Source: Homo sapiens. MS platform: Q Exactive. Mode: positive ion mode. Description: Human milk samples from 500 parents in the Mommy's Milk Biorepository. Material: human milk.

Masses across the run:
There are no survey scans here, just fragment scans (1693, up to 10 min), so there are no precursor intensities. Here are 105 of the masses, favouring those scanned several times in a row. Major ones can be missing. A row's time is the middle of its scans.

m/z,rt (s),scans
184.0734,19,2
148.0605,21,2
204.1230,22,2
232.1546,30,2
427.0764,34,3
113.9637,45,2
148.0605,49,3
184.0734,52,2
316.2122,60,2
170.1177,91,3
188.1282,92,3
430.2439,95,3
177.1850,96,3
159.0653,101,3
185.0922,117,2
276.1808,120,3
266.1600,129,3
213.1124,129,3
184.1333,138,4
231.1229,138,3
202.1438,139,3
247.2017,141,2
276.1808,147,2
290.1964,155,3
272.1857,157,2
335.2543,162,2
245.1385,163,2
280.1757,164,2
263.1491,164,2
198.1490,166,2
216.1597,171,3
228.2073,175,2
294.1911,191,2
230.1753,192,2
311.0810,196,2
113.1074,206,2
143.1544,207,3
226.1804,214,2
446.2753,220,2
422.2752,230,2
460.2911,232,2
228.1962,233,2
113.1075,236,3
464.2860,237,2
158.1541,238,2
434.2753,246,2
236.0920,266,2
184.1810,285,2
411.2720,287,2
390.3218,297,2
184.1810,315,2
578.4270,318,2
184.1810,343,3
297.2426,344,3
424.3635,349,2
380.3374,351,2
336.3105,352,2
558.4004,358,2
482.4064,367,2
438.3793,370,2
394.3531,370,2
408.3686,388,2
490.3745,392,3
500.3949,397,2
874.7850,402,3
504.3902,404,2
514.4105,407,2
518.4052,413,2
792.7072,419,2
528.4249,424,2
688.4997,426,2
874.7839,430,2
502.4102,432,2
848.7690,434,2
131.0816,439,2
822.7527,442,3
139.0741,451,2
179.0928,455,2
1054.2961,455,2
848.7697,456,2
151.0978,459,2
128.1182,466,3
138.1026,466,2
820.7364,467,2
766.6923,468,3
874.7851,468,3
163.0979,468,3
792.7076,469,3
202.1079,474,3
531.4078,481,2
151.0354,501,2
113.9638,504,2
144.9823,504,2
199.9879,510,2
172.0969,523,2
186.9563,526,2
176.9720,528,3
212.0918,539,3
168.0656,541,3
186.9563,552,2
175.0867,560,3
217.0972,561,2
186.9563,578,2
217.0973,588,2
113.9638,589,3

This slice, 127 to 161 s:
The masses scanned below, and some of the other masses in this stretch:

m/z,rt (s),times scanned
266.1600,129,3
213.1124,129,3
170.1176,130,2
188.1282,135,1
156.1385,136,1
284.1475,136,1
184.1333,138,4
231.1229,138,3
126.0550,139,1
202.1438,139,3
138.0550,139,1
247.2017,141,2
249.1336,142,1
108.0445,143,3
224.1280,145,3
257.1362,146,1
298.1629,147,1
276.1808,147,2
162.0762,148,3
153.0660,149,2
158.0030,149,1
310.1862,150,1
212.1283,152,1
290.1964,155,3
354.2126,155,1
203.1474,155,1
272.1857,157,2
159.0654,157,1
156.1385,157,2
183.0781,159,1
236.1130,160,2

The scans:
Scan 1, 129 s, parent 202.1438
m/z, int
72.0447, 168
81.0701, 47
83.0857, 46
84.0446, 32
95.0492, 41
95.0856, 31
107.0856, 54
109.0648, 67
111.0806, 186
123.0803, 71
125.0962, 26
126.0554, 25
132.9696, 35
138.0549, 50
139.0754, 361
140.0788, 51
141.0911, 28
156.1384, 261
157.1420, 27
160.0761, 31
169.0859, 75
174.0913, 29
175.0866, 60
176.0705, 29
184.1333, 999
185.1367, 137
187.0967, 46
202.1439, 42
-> Composition C10H20NO3+; not identified further.
Peak formulas, by exact mass: m/z 72.0447 C3H6NO+ | m/z 81.0701 C6H9+ | m/z 83.0857 C6H11+ | m/z 95.0492 C6H7O+ | m/z 107.0856 C8H11+ | m/z 109.0648 C7H9O+ | m/z 111.0806 C7H11O+ loss of C3H9NO2 | m/z 123.0803 C8H11O+ | m/z 139.0754 C8H11O2+ | m/z 156.1384 C9H18NO+ loss of CH2O2 | m/z 184.1333 C10H18NO2+ loss of H2O | m/z 202.1439 precursor

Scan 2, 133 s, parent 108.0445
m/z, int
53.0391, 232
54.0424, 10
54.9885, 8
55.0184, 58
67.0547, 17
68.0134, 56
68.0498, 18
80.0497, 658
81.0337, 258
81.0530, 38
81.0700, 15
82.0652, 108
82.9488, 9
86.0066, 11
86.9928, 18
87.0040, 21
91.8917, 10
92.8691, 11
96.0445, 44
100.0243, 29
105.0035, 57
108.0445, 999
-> Composition C6H6NO+; not identified further.
Candidates, with the chance of each: 0.09 3-amino-4-hydroxycyclohexa-2,5-dien-1-one, NC1=CC(=O)C=CC1O as [M+H-H2O]+ | 0.05 Pyridine-3-carbaldehyde, O=Cc1cccnc1 as [M+H]+ | 0.86 something else
Peak formulas, by exact mass: m/z 53.0391 C4H5+ loss of C2HNO | m/z 55.0184 C3H3O+ loss of C3H3N | m/z 68.0134 C3H2NO+ loss of C3H4 | m/z 80.0497 C5H6N+ loss of CO | m/z 81.0337 C5H5O+ loss of HCN | m/z 108.0445 precursor

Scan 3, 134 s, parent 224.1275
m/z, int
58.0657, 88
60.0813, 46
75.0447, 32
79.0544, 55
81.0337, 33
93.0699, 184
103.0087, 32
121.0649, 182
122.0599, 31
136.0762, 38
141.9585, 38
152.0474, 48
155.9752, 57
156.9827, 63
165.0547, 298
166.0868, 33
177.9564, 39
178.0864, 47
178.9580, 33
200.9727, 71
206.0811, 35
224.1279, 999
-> Composition C12H18NO3+; not identified further.
Peak formulas, by exact mass: m/z 58.0657 C3H8N+ | m/z 60.0813 C3H10N+ | m/z 75.0447 C3H7O2+ | m/z 79.0544 C6H7+ | m/z 81.0337 C5H5O+ | m/z 93.0699 C7H9+ | m/z 121.0649 C8H9O+ | m/z 122.0599 C7H8NO+ | m/z 136.0762 C8H10NO+ loss of C4H8O2 | m/z 152.0474 C8H8O3+• | m/z 165.0547 C9H9O3+ loss of C3H9N | m/z 166.0868 C9H12NO2+ loss of C3H6O | m/z 178.0864 C10H12NO2+ loss of C2H6O | m/z 224.1279 precursor

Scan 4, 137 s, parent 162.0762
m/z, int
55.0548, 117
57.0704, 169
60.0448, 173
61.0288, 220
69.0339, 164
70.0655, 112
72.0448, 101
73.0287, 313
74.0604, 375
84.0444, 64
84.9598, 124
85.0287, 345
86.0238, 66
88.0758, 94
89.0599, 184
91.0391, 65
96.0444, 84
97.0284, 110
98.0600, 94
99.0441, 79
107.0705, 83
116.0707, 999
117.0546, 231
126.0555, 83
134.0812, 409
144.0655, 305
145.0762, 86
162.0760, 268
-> Composition C6H12NO4+; not identified further.
Peak formulas, by exact mass: m/z 55.0548 C4H7+ | m/z 57.0704 C4H9+ | m/z 60.0448 C2H6NO+ | m/z 61.0288 C2H5O2+ | m/z 69.0339 C4H5O+ loss of C2H7NO3 | m/z 70.0655 C4H8N+ loss of C2H4O4 | m/z 72.0448 C3H6NO+ loss of C3H6O3 | m/z 73.0287 C3H5O2+ loss of C3H7NO2 | m/z 74.0604 C3H8NO+ loss of C3H4O3 | m/z 84.0444 C4H6NO+ loss of C2H6O3 | m/z 85.0287 C4H5O2+ loss of C2H7NO2 | m/z 86.0238 C3H4NO2+ loss of C3H8O2 | m/z 88.0758 C4H10NO+ loss of C2H2O3 | m/z 89.0599 C4H9O2+ loss of C2H3NO2 | m/z 91.0391 C3H7O3+ loss of C3H5NO | m/z 96.0444 C5H6NO+ | m/z 97.0284 C5H5O2+ | m/z 98.0600 C5H8NO+ loss of CH2O2 + H2O | m/z 99.0441 C5H7O2+ loss of CH5NO2 | m/z 107.0705 C4H11O3+ loss of C2HNO | m/z 116.0707 C5H10NO2+ loss of CH2O2 | m/z 117.0546 C5H9O3+ loss of CH3NO | m/z 126.0555 C6H8NO2+ loss of 2 H2O | m/z 134.0812 C5H12NO3+ loss of CO | m/z 144.0655 C6H10NO3+ loss of H2O | m/z 162.0760 precursor

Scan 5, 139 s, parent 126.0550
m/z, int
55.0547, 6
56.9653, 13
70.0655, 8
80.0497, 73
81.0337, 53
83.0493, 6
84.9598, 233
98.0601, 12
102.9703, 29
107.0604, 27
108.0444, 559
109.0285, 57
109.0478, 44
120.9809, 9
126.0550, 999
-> Ion C6H8NO2+, likely [M+H]+ of C6H7NO2; structure open.
Candidates for C6H7NO2 [M+H]+, with the chance of each: 0.06 4-aminobenzene-1,3-diol, Nc1ccc(O)cc1O | 0.06 4-Aminocatechol, Nc1ccc(O)c(O)c1 | 0.06 3-aminobenzene-1,2-diol, Nc1cccc(O)c1O | 0.05 2-aminobenzene-1,3-diol, Nc1c(O)cccc1O | 0.04 aminohydroquinone, Nc1cc(O)ccc1O | 0.73 something else
Peak formulas, by exact mass: m/z 80.0497 C5H6N+ loss of CH2O2 | m/z 81.0337 C5H5O+ loss of CH3NO | m/z 108.0444 C6H6NO+ loss of H2O | m/z 109.0285 C6H5O2+ loss of NH3 | m/z 126.0550 precursor

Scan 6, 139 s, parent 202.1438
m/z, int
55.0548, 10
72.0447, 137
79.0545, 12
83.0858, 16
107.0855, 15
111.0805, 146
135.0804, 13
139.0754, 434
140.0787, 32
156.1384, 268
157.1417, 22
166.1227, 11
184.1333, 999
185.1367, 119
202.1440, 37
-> Ion C10H20NO3+, likely [M+H]+ of C10H19NO3; structure open.
Candidates for C10H19NO3 [M+H]+, with the chance of each: 0.19 8-(dimethylamino)-8-oxooctanoic acid, CN(C)C(=O)CCCCCCC(=O)O (in silico) | 0.81 something else
Peak formulas, by exact mass: m/z 72.0447 C3H6NO+ | m/z 111.0805 C7H11O+ loss of C3H9NO2 | m/z 139.0754 C8H11O2+ | m/z 156.1384 C9H18NO+ loss of CH2O2 | m/z 184.1333 C10H18NO2+ loss of H2O | m/z 202.1440 precursor

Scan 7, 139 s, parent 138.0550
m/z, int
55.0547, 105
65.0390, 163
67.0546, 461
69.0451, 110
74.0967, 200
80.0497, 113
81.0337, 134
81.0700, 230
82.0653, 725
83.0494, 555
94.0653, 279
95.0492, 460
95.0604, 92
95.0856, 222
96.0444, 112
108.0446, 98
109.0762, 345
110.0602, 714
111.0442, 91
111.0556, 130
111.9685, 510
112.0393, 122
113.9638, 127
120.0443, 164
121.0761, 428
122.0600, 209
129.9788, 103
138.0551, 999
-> Composition C7H8NO2+; not identified further.
Peak formulas, by exact mass: m/z 55.0547 C4H7+ loss of C3HNO2 | m/z 65.0390 C5H5+ loss of C2H3NO2 | m/z 67.0546 C5H7+ loss of C2HNO2 | m/z 80.0497 C5H6N+ loss of C2H2O2 | m/z 81.0337 C5H5O+ loss of C2H3NO | m/z 82.0653 C5H8N+ loss of C2O2 | m/z 83.0494 C5H7O+ loss of C2HNO | m/z 94.0653 C6H8N+ loss of CO2 | m/z 95.0492 C6H7O+ loss of HNCO | m/z 96.0444 C5H6NO+ loss of C2H2O | m/z 108.0446 C6H6NO+ loss of CH2O | m/z 110.0602 C6H8NO+ loss of CO | m/z 111.0442 C6H7O2+ loss of HCN | m/z 112.0393 C5H6NO2+ loss of C2H2 | m/z 120.0443 C7H6NO+ loss of H2O | m/z 138.0551 precursor

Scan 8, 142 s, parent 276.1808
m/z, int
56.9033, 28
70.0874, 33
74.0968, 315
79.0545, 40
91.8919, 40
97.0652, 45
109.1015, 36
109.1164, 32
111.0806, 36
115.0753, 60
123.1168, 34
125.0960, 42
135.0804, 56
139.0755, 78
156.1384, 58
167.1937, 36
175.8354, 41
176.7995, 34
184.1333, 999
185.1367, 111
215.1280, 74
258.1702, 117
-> Ion C13H26NO5+, likely [M+H]+ of C13H25NO5; structure open.
Peak formulas, by exact mass: m/z 74.0968 C4H12N+ | m/z 97.0652 C6H9O+ | m/z 115.0753 C6H11O2+ | m/z 125.0960 C8H13O+ | m/z 135.0804 C9H11O+ | m/z 139.0755 C8H11O2+ | m/z 156.1384 C9H18NO+ | m/z 184.1333 C10H18NO2+ loss of C3H8O3 | m/z 215.1280 C11H19O4+ loss of C2H7NO | m/z 258.1702 C13H24NO4+ loss of H2O

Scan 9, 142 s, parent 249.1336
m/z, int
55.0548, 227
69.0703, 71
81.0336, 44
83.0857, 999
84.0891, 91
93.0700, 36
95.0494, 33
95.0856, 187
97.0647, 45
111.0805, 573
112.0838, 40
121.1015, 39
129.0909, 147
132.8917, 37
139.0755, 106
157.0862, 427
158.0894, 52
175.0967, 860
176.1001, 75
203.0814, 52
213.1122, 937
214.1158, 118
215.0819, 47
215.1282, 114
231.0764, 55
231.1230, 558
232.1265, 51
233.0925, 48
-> A weak lead: MG 8:1;O2, C11H20O6, [M+H]+.
Peak formulas, by exact mass: m/z 55.0548 C4H7+ | m/z 69.0703 C5H9+ | m/z 81.0336 C5H5O+ | m/z 83.0857 C6H11+ | m/z 95.0856 C7H11+ | m/z 97.0647 C6H9O+ | m/z 111.0805 C7H11O+ | m/z 129.0909 C7H13O2+ | m/z 139.0755 C8H11O2+ | m/z 157.0862 C8H13O3+ loss of C3H8O3 | m/z 175.0967 C8H15O4+ loss of C3H6O2 | m/z 213.1122 C11H17O4+ loss of 2 H2O | m/z 231.1230 C11H19O5+ loss of H2O

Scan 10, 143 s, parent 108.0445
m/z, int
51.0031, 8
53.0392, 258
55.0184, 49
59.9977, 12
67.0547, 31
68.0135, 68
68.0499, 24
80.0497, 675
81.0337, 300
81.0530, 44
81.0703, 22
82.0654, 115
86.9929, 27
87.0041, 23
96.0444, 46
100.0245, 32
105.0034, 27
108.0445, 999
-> Composition C6H6NO+; not identified further.
Candidates, with the chance of each: 0.09 3-amino-4-hydroxycyclohexa-2,5-dien-1-one, NC1=CC(=O)C=CC1O as [M+H-H2O]+ | 0.05 Pyridine-3-carbaldehyde, O=Cc1cccnc1 as [M+H]+ | 0.86 something else
Peak formulas, by exact mass: m/z 53.0392 C4H5+ loss of C2HNO | m/z 55.0184 C3H3O+ loss of C3H3N | m/z 68.0135 C3H2NO+ loss of C3H4 | m/z 80.0497 C5H6N+ loss of CO | m/z 81.0337 C5H5O+ loss of HCN | m/z 108.0445 precursor

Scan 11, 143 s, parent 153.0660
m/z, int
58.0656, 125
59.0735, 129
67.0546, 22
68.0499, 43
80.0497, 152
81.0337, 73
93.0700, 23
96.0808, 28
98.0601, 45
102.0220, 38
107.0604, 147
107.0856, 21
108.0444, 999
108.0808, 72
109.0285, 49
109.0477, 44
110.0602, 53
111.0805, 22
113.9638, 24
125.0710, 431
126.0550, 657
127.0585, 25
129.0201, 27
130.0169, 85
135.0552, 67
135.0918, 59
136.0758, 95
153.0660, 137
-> Ion C7H9N2O2+, likely [M+H]+ of C7H8N2O2; structure open.
Peak formulas, by exact mass: m/z 68.0499 C4H6N+ loss of C3H3NO2 | m/z 80.0497 C5H6N+ loss of C2H3NO2 | m/z 81.0337 C5H5O+ loss of C2H4N2O | m/z 98.0601 C5H8NO+ loss of C2HNO | m/z 107.0604 C6H7N2+ loss of CH2O2 | m/z 108.0444 C6H6NO+ loss of CH3NO | m/z 109.0285 C6H5O2+ loss of CH4N2 | m/z 110.0602 C6H8NO+ loss of HNCO | m/z 125.0710 C6H9N2O+ loss of CO | m/z 126.0550 C6H8NO2+ loss of HCN | m/z 135.0552 C7H7N2O+ loss of H2O | m/z 153.0660 precursor

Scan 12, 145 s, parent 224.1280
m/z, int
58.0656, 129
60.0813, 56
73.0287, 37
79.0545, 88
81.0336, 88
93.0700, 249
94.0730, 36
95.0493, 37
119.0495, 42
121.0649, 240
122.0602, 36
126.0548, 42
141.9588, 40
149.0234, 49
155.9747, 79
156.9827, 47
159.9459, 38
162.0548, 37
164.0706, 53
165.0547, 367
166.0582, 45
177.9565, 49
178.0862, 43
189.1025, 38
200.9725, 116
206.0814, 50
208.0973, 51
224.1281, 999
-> Composition C12H18NO3+; not identified further.
Peak formulas, by exact mass: m/z 58.0656 C3H8N+ | m/z 60.0813 C3H10N+ | m/z 73.0287 C3H5O2+ | m/z 79.0545 C6H7+ | m/z 81.0336 C5H5O+ | m/z 93.0700 C7H9+ | m/z 95.0493 C6H7O+ | m/z 119.0495 C8H7O+ | m/z 121.0649 C8H9O+ | m/z 122.0602 C7H8NO+ | m/z 126.0548 C6H8NO2+ loss of C6H10O | m/z 162.0548 C9H8NO2+ | m/z 164.0706 C9H10NO2+ loss of C3H8O | m/z 165.0547 C9H9O3+ loss of C3H9N | m/z 178.0862 C10H12NO2+ loss of C2H6O | m/z 208.0973 C11H14NO3+ loss of CH4 | m/z 224.1281 precursor

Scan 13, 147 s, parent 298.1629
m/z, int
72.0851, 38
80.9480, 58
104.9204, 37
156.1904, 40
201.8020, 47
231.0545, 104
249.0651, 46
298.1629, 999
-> Appears at about the same time as scan 8, and the two masses fit one molecule, C13H25NO5, as [M+H]+ there and [M+Na]+ here. So this ion is probably C13H25NNaO5+.

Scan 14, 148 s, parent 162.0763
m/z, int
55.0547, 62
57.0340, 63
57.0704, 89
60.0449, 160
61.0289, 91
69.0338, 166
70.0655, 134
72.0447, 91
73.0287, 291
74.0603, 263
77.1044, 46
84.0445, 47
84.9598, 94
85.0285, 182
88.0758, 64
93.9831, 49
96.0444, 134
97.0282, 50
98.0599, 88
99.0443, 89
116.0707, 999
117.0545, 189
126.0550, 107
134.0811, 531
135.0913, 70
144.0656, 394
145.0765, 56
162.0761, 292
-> Composition C6H12NO4+; not identified further.
Peak formulas, by exact mass: m/z 55.0547 C4H7+ | m/z 57.0340 C3H5O+ | m/z 57.0704 C4H9+ | m/z 60.0449 C2H6NO+ | m/z 61.0289 C2H5O2+ | m/z 69.0338 C4H5O+ loss of C2H7NO3 | m/z 70.0655 C4H8N+ loss of C2H4O4 | m/z 72.0447 C3H6NO+ loss of C3H6O3 | m/z 73.0287 C3H5O2+ loss of C3H7NO2 | m/z 74.0603 C3H8NO+ loss of C3H4O3 | m/z 84.0445 C4H6NO+ loss of C2H6O3 | m/z 85.0285 C4H5O2+ loss of C2H7NO2 | m/z 88.0758 C4H10NO+ loss of C2H2O3 | m/z 96.0444 C5H6NO+ | m/z 97.0282 C5H5O2+ | m/z 98.0599 C5H8NO+ loss of CH2O2 + H2O | m/z 99.0443 C5H7O2+ loss of CH5NO2 | m/z 116.0707 C5H10NO2+ loss of CH2O2 | m/z 117.0545 C5H9O3+ loss of CH3NO | m/z 126.0550 C6H8NO2+ loss of 2 H2O | m/z 134.0811 C5H12NO3+ loss of CO | m/z 144.0656 C6H10NO3+ loss of H2O | m/z 162.0761 precursor

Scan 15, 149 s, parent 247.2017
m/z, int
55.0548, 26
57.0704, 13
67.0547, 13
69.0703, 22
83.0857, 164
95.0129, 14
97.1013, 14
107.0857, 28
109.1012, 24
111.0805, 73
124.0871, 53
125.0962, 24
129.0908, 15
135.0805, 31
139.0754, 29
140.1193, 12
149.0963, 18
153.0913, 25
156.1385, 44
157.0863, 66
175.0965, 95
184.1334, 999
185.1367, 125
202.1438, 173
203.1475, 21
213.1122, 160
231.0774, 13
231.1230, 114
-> Best ion formula, uncertain: C12H27N2O3+.
Peak formulas, by exact mass: m/z 83.0857 C6H11+ | m/z 111.0805 C7H11O+ | m/z 156.1385 C9H18NO+ loss of C3H9NO2 | m/z 184.1334 C10H18NO2+ | m/z 202.1438 C10H20NO3+ loss of C2H7N

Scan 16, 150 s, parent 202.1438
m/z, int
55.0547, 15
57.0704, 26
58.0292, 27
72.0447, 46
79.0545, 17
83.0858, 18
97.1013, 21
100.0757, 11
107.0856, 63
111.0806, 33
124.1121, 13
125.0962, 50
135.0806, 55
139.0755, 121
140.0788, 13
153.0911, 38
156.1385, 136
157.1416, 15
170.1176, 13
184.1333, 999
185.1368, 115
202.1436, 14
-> Composition C10H20NO3+; not identified further. Likely class: Fatty Acyls.
Peak formulas, by exact mass: m/z 72.0447 C3H6NO+ | m/z 107.0856 C8H11+ | m/z 125.0962 C8H13O+ loss of C2H7NO2 | m/z 135.0806 C9H11O+ | m/z 139.0755 C8H11O2+ | m/z 156.1385 C9H18NO+ loss of CH2O2 | m/z 184.1333 C10H18NO2+ loss of H2O | m/z 202.1436 precursor

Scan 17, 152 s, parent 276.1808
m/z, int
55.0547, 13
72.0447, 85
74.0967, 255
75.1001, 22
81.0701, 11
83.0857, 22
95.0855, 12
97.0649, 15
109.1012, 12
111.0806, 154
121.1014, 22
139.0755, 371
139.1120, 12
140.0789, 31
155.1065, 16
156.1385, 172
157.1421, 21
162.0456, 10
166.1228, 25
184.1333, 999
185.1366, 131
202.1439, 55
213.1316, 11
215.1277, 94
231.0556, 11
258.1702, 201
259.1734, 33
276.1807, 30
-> Ion C13H26NO5+, likely [M+H]+ of C13H25NO5; structure open.
Candidates for C13H25NO5 [M+H]+, with the chance of each: 0.19 CN(C)C(=O)CCCCCCC(=O)OCC(O)CO (in silico) | 0.81 something else
Peak formulas, by exact mass: m/z 72.0447 C3H6NO+ | m/z 74.0967 C4H12N+ | m/z 111.0806 C7H11O+ | m/z 139.0755 C8H11O2+ | m/z 156.1385 C9H18NO+ | m/z 184.1333 C10H18NO2+ loss of C3H8O3 | m/z 202.1439 C10H20NO3+ loss of C3H6O2 | m/z 215.1277 C11H19O4+ loss of C2H7NO | m/z 258.1702 C13H24NO4+ loss of H2O | m/z 276.1807 precursor

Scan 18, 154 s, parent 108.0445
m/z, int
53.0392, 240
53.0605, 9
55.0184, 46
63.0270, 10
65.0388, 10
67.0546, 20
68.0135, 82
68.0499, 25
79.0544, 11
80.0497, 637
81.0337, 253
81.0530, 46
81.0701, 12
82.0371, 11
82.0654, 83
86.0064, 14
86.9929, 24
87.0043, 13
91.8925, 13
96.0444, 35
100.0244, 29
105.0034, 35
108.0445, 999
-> Composition C6H6NO+; not identified further.
Candidates, with the chance of each: 0.09 3-amino-4-hydroxycyclohexa-2,5-dien-1-one, NC1=CC(=O)C=CC1O as [M+H-H2O]+ | 0.05 Pyridine-3-carbaldehyde, O=Cc1cccnc1 as [M+H]+ | 0.86 something else
Peak formulas, by exact mass: m/z 53.0392 C4H5+ loss of C2HNO | m/z 55.0184 C3H3O+ loss of C3H3N | m/z 68.0135 C3H2NO+ loss of C3H4 | m/z 80.0497 C5H6N+ loss of CO | m/z 81.0337 C5H5O+ loss of HCN | m/z 108.0445 precursor

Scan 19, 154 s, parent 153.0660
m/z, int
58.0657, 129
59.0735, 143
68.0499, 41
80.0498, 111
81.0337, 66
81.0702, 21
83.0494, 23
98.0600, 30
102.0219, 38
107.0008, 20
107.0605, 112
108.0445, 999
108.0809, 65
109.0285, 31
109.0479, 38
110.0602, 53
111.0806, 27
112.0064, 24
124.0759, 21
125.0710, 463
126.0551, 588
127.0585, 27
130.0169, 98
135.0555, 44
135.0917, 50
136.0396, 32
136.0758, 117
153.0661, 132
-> Ion C7H9N2O2+, likely [M+H]+ of C7H8N2O2; structure open.
Peak formulas, by exact mass: m/z 68.0499 C4H6N+ loss of C3H3NO2 | m/z 80.0498 C5H6N+ loss of C2H3NO2 | m/z 81.0337 C5H5O+ loss of C2H4N2O | m/z 107.0605 C6H7N2+ loss of CH2O2 | m/z 108.0445 C6H6NO+ loss of CH3NO | m/z 110.0602 C6H8NO+ loss of HNCO | m/z 125.0710 C6H9N2O+ loss of CO | m/z 126.0551 C6H8NO2+ loss of HCN | m/z 135.0555 C7H7N2O+ loss of H2O | m/z 153.0661 precursor

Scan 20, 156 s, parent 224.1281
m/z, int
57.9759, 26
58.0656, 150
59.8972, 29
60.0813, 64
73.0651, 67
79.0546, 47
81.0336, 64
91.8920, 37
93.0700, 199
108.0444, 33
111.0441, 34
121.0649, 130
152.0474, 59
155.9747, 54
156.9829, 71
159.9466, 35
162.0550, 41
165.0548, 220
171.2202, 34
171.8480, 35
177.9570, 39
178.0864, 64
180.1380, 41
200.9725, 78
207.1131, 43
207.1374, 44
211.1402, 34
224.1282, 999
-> Composition C12H18NO3+; not identified further.
Peak formulas, by exact mass: m/z 58.0656 C3H8N+ | m/z 60.0813 C3H10N+ | m/z 73.0651 C4H9O+ | m/z 79.0546 C6H7+ | m/z 81.0336 C5H5O+ | m/z 93.0700 C7H9+ | m/z 108.0444 C6H6NO+ | m/z 111.0441 C6H7O2+ | m/z 121.0649 C8H9O+ | m/z 152.0474 C8H8O3+• | m/z 162.0550 C9H8NO2+ | m/z 165.0548 C9H9O3+ loss of C3H9N | m/z 178.0864 C10H12NO2+ loss of C2H6O | m/z 180.1380 C11H18NO+ loss of CO2 | m/z 224.1282 precursor

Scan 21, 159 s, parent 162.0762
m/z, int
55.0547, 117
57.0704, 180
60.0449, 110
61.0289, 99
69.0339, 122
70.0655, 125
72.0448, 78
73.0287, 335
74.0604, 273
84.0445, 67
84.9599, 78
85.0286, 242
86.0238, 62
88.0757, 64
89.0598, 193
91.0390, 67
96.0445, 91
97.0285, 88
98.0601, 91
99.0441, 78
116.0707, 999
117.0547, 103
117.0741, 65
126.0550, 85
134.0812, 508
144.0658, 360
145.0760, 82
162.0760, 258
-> Composition C6H12NO4+; not identified further.
Peak formulas, by exact mass: m/z 55.0547 C4H7+ | m/z 57.0704 C4H9+ | m/z 60.0449 C2H6NO+ | m/z 61.0289 C2H5O2+ | m/z 69.0339 C4H5O+ loss of C2H7NO3 | m/z 70.0655 C4H8N+ loss of C2H4O4 | m/z 72.0448 C3H6NO+ loss of C3H6O3 | m/z 73.0287 C3H5O2+ loss of C3H7NO2 | m/z 74.0604 C3H8NO+ loss of C3H4O3 | m/z 84.0445 C4H6NO+ loss of C2H6O3 | m/z 85.0286 C4H5O2+ loss of C2H7NO2 | m/z 86.0238 C3H4NO2+ loss of C3H8O2 | m/z 88.0757 C4H10NO+ loss of C2H2O3 | m/z 89.0598 C4H9O2+ loss of C2H3NO2 | m/z 91.0390 C3H7O3+ loss of C3H5NO | m/z 96.0445 C5H6NO+ | m/z 97.0285 C5H5O2+ | m/z 98.0601 C5H8NO+ loss of CH2O2 + H2O | m/z 99.0441 C5H7O2+ loss of CH5NO2 | m/z 116.0707 C5H10NO2+ loss of CH2O2 | m/z 117.0547 C5H9O3+ loss of CH3NO | m/z 126.0550 C6H8NO2+ loss of 2 H2O | m/z 134.0812 C5H12NO3+ loss of CO | m/z 144.0658 C6H10NO3+ loss of H2O | m/z 162.0760 precursor

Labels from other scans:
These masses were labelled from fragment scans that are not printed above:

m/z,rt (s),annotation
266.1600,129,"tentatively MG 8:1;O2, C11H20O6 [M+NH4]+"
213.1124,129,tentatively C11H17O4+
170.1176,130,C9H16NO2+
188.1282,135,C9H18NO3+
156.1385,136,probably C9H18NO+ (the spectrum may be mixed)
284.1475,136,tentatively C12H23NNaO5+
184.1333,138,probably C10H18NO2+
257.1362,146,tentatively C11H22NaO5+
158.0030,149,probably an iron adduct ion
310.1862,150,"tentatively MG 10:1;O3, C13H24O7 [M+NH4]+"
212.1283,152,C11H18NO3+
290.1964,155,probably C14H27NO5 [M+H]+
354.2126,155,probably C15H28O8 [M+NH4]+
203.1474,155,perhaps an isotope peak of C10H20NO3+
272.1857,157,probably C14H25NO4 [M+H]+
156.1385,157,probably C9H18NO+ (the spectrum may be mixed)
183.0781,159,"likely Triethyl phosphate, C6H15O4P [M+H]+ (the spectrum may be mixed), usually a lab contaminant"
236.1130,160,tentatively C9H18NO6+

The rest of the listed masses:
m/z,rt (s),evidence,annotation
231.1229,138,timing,probably [M+H-H2O]+ of the molecule that gives 249.1336 (tentatively MG 8:1;O2)
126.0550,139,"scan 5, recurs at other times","probably C6H7NO2 [M+H]+ (perhaps background, or a peak's tail)"
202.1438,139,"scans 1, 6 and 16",probably C10H19NO3 [M+H]+
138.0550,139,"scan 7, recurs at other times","C7H8NO2+ (perhaps background, or a peak's tail)"
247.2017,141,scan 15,tentatively C12H27N2O3+
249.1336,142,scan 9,"tentatively MG 8:1;O2, C11H20O6 [M+H]+"
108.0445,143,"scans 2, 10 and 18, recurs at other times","C6H6NO+ (perhaps background, or a peak's tail)"
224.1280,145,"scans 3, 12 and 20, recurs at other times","C12H18NO3+ (perhaps background, or a peak's tail)"
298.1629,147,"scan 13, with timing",probably [M+Na]+ of the molecule that gives 276.1808 (C13H25NO5)
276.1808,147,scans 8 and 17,probably C13H25NO5 [M+H]+
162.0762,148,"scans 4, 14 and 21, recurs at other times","C6H12NO4+ (perhaps background, or a peak's tail)"
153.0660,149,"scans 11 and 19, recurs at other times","probably C7H8N2O2 [M+H]+ (perhaps background, or a peak's tail)"
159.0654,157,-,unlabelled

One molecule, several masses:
- At 142 s, 2 masses probably come from one molecule, tentatively MG 8:1;O2 (C11H20O6): 249.1336 [M+H]+ and 231.1229 [M+H-H2O]+.
- At 147 s, 2 masses probably come from one molecule, C13H25NO5: 276.1808 [M+H]+ and 298.1629 [M+Na]+.